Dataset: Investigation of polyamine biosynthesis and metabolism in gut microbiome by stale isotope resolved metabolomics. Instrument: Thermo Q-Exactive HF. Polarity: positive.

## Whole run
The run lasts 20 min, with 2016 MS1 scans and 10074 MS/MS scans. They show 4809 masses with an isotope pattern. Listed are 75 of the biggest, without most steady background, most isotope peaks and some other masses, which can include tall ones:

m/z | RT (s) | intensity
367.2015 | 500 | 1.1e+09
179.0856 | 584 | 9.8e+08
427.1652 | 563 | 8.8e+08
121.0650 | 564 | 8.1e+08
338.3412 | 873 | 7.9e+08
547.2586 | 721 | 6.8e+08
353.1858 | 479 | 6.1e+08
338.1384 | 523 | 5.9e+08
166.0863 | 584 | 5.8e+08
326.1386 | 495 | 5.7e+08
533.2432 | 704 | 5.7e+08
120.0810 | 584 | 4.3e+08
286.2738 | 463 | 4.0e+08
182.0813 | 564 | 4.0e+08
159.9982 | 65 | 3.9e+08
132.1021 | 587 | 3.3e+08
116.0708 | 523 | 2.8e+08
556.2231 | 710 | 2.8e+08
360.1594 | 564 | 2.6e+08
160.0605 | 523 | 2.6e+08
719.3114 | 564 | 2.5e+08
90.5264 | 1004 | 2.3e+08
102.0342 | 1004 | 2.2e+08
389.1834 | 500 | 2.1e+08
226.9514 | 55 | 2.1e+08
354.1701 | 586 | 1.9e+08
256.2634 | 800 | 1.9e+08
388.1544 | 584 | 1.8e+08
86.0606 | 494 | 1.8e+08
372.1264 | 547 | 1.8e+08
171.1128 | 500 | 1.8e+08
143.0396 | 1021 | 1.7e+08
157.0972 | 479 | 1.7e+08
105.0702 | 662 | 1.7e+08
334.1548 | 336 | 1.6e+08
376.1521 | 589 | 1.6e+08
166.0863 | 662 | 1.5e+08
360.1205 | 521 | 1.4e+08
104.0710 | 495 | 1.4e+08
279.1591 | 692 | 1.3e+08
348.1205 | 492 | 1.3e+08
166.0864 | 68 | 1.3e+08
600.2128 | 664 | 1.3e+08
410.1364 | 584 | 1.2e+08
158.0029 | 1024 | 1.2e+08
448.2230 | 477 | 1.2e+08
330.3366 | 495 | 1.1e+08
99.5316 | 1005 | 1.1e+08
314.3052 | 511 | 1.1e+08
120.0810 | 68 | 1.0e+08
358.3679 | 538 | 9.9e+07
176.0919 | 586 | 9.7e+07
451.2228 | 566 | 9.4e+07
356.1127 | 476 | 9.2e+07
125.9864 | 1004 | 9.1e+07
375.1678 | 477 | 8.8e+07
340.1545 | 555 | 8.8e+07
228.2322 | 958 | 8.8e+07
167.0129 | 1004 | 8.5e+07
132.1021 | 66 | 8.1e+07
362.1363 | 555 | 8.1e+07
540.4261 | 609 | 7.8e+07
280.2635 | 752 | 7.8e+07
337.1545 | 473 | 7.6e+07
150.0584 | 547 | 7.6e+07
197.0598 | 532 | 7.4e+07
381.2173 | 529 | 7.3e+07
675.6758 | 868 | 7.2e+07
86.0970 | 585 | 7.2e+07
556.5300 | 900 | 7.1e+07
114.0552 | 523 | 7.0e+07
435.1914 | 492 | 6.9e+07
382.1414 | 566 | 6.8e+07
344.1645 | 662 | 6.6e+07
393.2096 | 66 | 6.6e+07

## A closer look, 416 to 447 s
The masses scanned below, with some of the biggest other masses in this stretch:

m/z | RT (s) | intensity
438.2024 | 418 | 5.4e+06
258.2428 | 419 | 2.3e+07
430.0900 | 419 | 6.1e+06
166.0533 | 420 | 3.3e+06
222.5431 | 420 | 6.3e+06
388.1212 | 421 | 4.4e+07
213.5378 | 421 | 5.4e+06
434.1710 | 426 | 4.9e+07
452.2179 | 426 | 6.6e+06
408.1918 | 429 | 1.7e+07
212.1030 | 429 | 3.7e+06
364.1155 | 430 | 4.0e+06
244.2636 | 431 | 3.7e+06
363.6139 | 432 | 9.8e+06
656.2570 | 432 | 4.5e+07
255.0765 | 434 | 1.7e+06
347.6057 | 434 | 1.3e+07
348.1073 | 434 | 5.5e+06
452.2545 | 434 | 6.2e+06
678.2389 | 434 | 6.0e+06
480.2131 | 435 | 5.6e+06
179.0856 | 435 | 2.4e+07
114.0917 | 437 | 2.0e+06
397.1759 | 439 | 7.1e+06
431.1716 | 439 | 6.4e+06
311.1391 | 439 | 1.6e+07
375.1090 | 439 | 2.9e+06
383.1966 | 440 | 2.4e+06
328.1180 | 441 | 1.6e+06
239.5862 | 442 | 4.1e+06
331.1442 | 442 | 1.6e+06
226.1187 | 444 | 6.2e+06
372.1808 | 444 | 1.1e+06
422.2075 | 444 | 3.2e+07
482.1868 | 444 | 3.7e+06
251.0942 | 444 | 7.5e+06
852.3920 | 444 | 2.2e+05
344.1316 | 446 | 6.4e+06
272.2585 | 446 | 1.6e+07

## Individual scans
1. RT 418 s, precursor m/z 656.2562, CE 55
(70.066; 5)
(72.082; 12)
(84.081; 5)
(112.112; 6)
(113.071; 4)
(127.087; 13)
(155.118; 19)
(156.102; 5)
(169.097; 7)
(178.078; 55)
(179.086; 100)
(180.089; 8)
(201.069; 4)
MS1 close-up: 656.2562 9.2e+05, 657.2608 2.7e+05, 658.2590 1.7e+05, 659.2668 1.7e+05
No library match. No formula scored well. By mass alone: 127.087 C6H11N2O+, 112.112 C7H14N+, 84.081 C5H10N+, 72.082 C4H10N+, 70.066 C4H8N+.

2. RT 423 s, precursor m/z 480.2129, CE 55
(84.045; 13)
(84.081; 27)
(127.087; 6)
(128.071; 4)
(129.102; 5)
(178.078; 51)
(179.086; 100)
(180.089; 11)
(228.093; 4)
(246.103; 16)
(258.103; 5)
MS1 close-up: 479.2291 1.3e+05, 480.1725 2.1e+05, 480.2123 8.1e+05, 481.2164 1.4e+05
Ion formula probably C26H30N3O6+. Estimated probability 0.76.
Assigned peaks: 84.045 C4H6NO+; 84.081 C5H10N+; 127.087 C6H11N2O+; 128.071 C6H10NO2+; 129.102 C6H13N2O+; 178.078 C14H10+•; 179.086 C14H11+; 246.103 C16H12N3+; 258.103 C17H12N3+

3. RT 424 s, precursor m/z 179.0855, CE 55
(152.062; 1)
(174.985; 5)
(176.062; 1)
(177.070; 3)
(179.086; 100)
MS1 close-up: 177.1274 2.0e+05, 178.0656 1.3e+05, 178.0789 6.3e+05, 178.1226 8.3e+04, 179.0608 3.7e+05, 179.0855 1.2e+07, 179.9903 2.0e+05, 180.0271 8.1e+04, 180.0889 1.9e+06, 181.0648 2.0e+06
Ion formula C14H11+; adduct and structure open. May be an in-source fragment.

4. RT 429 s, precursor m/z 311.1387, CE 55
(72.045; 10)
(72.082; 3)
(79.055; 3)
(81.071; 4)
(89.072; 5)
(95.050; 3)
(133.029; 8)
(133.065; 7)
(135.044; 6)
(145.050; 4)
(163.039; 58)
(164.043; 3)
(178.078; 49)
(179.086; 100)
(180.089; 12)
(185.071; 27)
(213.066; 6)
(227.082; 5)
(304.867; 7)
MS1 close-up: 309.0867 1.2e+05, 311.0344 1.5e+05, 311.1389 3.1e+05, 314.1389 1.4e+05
Likely formula C18H18N2O3 ([M+H]+, ion C18H19N2O3+). Estimated probability 0.86. Class: Fluorenes.
Assigned peaks: 72.045 C3H6NO+; 89.072 C3H9N2O+; 133.029 C8H5O2+; 133.065 C9H9O+; 135.044 C8H7O2+; 163.039 C9H7O3+; 178.078 C14H10+•; 179.086 C14H11+; 185.071 C11H9N2O+; 213.066 C12H9N2O2+ (C6H10O lost); 227.082 C13H11N2O2+ (C5H8O lost)
Chance of each structure: 9H-fluoren-9-ylmethyl N-(3-amino-3-oxopropyl)carbamate, NC(=O)CCNC(=O)OCC1c2ccccc2-c2ccccc21 as [M+H]+ (in silico) 0.14; 9H-fluoren-9-ylmethyl 3-oxoazetidine-1-carboxylate, O=C1CN(C(=O)OCC2c3ccccc3-c3ccccc32)C1 as [M+NH4]+ 0.05; none of these 0.81

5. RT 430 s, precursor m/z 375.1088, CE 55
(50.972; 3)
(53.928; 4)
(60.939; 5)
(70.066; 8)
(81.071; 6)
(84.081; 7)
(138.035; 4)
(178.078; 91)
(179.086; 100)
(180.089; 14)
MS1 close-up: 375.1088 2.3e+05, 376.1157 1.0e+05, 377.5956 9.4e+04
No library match. No formula scored well. By mass alone: 84.081 C5H10N+, 81.071 C6H9+, 70.066 C4H8N+.

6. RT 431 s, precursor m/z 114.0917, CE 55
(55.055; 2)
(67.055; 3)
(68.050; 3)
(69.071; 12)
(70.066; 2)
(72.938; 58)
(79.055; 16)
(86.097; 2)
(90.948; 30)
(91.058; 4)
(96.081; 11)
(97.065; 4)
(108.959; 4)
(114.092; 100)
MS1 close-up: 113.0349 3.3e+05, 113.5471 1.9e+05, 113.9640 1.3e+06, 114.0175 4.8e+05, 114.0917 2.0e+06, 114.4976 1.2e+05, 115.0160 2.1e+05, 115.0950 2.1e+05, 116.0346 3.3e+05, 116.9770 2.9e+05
Likely formula C6H11NO ([M+H]+, ion C6H12NO+). The spectrum may be mixed.

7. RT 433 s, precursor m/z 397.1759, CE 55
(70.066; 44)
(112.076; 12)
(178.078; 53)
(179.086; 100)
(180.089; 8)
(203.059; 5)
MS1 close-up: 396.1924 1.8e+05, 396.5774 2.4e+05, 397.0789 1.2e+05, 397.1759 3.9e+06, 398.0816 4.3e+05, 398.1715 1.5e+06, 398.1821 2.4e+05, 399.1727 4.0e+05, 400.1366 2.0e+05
[M+H]+ of C22H24N2O5; a weak lead is CC(=O)NCCCC(NC(=O)OCC1c2ccccc2-c2ccccc21)C(=O)O or something close to it. Estimated probability 0.51. Class: Fluorenes.
Assigned peaks: 70.066 C4H8N+; 112.076 C6H10NO+; 178.078 C14H10+•; 179.086 C14H11+
Chance of each structure for C22H24N2O5 [M+H]+: CC(=O)NCCCC(NC(=O)OCC1c2ccccc2-c2ccccc21)C(=O)O 0.14; CC(=O)NC(CCCNC(=O)OCC1c2ccccc2-c2ccccc21)C(=O)O (in silico) 0.05; none of these 0.81

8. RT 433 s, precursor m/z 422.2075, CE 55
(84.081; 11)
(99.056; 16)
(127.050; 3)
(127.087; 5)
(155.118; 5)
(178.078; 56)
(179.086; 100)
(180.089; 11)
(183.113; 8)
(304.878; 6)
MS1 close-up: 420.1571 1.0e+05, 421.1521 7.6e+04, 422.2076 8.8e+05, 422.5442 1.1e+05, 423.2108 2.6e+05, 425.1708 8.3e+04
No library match. No formula scored well. By mass alone: 99.056 C4H7N2O+, 84.081 C5H10N+.

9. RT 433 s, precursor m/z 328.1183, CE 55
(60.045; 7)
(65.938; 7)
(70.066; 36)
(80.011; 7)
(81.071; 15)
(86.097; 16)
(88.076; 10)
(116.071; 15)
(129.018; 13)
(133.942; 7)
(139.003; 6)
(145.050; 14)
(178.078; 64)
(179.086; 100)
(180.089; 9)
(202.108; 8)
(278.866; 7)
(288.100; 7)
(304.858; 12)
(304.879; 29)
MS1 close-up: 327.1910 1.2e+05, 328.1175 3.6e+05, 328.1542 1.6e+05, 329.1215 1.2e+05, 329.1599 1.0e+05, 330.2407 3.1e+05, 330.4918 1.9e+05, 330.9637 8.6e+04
Tentatively Fmoc-Ser-OH, O=C(NC(CO)C(=O)O)OCC1c2ccccc2-c2ccccc21 (C18H17NO5, [M+H]+). Estimated probability 0.51.
Assigned peaks: 60.045 C2H6NO+; 70.066 C4H8N+; 81.071 C6H9+; 88.076 C4H10NO+; 116.071 C5H10NO2+; 129.018 C5H5O4+; 145.050 C6H9O4+; 178.078 C14H10+•; 179.086 C14H11+
Chance of each structure for C18H17NO5 [M+H]+: Fmoc-Ser-OH, O=C(NC(CO)C(=O)O)OCC1c2ccccc2-c2ccccc21 0.51; O=C(NCC(O)C(=O)O)OCC1c2ccccc2-c2ccccc21 0.05; none of these 0.44

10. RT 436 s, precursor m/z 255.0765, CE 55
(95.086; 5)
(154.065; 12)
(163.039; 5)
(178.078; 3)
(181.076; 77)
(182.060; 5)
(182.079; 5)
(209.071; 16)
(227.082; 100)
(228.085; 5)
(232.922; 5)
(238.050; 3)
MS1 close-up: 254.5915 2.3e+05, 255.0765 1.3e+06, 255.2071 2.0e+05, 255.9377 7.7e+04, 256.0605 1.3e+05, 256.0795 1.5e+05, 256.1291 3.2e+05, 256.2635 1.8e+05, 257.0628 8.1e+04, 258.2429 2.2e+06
Likely formula C14H10N2O3 ([M+H]+, ion C14H11N2O3+). Estimated probability 0.98.
Assigned peaks: 154.065 C11H8N+; 163.039 C9H7O3+ (C5H4N2 lost); 181.076 C12H9N2+ (C2H2O3 lost); 182.060 C12H8NO+ (C2H3NO2 lost); 209.071 C13H9N2O+ (CH2O2 lost); 227.082 C13H11N2O2+ (CO lost)
Chance of each structure for C14H10N2O3 [M+H]+: 9H-Pyrido(3,4-b)indole-3-carboxylic acid, 1-acetyl-, CC(=O)c1nc(C(=O)O)cc2c1[nH]c1ccccc12 0.15; O=C(O)c1cc2c([nH]c3ccccc32)c(C=CO)n1 (in silico) 0.10; none of these 0.75

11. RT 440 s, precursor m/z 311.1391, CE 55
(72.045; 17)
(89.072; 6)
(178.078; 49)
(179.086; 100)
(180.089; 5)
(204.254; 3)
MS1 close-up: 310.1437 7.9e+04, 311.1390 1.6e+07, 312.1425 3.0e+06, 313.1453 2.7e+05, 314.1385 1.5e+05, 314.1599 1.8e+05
Likely formula C18H18N2O3 ([M+H]+, ion C18H19N2O3+). Estimated probability 0.91. Class: Fluorenes.
Assigned peaks: 72.045 C3H6NO+; 89.072 C3H9N2O+; 178.078 C14H10+•; 179.086 C14H11+
Chance of each structure: 9H-fluoren-9-ylmethyl N-(3-amino-3-oxopropyl)carbamate, NC(=O)CCNC(=O)OCC1c2ccccc2-c2ccccc21 as [M+H]+ (in silico) 0.14; 9H-fluoren-9-ylmethyl 3-oxoazetidine-1-carboxylate, O=C1CN(C(=O)OCC2c3ccccc3-c3ccccc32)C1 as [M+NH4]+ 0.05; none of these 0.81

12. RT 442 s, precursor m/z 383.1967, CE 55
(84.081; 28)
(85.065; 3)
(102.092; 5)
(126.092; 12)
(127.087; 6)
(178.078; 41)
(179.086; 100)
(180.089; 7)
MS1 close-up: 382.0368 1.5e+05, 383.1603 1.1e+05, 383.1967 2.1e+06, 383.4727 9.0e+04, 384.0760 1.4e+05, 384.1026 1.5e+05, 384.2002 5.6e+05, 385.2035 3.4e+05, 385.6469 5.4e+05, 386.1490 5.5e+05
Likely formula C22H26N2O4 ([M+H]+, ion C22H27N2O4+). Estimated probability 0.91. Class: Fluorenes.
Assigned peaks: 84.081 C5H10N+; 102.092 C5H12NO+; 126.092 C7H12NO+; 127.087 C6H11N2O+; 178.078 C14H10+•; 179.086 C14H11+

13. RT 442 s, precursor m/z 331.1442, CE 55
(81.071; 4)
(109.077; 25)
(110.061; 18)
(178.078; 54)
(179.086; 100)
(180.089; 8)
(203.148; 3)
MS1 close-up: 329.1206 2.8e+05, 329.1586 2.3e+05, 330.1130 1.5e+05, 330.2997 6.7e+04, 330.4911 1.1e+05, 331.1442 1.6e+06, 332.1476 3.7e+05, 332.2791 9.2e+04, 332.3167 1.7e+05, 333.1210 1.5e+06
Likely formula C21H18N2O2 ([M+H]+, ion C21H19N2O2+). Estimated probability 0.95.
Assigned peaks: 109.077 C6H9N2+; 110.061 C6H8NO+; 178.078 C14H10+•; 179.086 C14H11+
Chance of each structure for C21H18N2O2 [M+H]+: 9H-fluoren-9-ylmethyl N-(pyridin-2-ylmethyl)carbamate, O=C(NCc1ccccn1)OCC1c2ccccc2-c2ccccc21 0.48; none of these 0.52

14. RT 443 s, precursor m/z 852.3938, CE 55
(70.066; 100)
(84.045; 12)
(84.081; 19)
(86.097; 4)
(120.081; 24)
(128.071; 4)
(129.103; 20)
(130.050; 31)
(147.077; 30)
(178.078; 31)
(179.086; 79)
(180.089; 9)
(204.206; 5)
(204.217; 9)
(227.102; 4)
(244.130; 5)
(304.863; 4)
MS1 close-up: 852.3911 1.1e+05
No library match. No formula scored well. By mass alone: 147.077 C5H11N2O3+, 130.050 C5H8NO3+, 129.103 C6H13N2O+, 120.081 C8H10N+, 84.081 C5H10N+, 84.045 C4H6NO+, 70.066 C4H8N+. Often a marker: 120.081 (phenylalanine immonium), 84.081 (lysine or pipecolate immonium), 70.066 (proline immonium); isomers are possible.

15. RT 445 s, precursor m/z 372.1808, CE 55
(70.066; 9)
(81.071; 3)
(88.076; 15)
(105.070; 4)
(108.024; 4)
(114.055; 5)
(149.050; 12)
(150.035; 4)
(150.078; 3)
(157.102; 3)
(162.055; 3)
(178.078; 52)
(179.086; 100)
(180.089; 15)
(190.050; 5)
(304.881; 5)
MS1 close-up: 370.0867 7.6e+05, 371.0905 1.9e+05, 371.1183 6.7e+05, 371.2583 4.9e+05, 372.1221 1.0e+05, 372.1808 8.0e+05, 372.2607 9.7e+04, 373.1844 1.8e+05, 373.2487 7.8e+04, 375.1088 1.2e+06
Ion formula C21H26NO5+; adduct and structure open. Estimated probability 0.94.
Assigned peaks: 70.066 C4H8N+; 88.076 C4H10NO+; 114.055 C5H8NO2+; 178.078 C14H10+•; 179.086 C14H11+; 190.050 C10H8NO3+

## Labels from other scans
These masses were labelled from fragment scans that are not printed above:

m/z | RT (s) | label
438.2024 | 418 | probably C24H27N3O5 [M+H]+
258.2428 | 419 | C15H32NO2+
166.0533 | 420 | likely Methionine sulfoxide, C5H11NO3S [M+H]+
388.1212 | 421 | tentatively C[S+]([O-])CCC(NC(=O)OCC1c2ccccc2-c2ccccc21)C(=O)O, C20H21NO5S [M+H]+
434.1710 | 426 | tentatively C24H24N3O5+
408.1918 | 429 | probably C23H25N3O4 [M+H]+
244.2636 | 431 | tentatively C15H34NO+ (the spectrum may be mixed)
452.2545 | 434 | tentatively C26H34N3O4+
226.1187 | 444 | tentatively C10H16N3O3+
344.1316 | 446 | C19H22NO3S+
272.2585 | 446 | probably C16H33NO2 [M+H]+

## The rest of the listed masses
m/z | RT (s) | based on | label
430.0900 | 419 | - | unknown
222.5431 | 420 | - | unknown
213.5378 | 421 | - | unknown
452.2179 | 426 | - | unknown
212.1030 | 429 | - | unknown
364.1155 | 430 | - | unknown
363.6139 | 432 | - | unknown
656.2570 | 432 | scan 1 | unknown
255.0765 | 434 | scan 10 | probably C14H10N2O3 [M+H]+
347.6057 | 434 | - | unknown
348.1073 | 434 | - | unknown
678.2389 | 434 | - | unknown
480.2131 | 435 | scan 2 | tentatively C26H30N3O6+
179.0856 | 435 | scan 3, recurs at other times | probably C14H11+ (perhaps background, or a peak's tail)
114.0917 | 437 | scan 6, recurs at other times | probably C6H11NO [M+H]+ (the spectrum may be mixed) (perhaps background, or a peak's tail)
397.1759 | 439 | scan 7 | tentatively CC(=O)NCCCC(NC(=O)OCC1c2ccccc2-c2ccccc21)C(=O)O or an isomer, C22H24N2O5 [M+H]+
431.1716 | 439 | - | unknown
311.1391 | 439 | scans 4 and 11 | probably C18H18N2O3 [M+H]+
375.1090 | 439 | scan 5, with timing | probably [M+2Na-H]+ of the molecule that gives 331.1442 (C21H18N2O2)
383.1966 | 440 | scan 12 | probably C22H26N2O4 [M+H]+
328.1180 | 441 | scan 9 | tentatively Fmoc-Ser-OH, C18H17NO5 [M+H]+
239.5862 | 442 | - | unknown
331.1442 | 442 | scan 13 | probably C21H18N2O2 [M+H]+
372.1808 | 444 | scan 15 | C21H26NO5+
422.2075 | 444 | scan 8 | unknown
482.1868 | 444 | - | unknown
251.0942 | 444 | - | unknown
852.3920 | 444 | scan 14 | unknown

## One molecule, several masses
- At 442 s, 2 masses probably come from one molecule, C21H18N2O2: 331.1442 [M+H]+ and 375.1090 [M+2Na-H]+.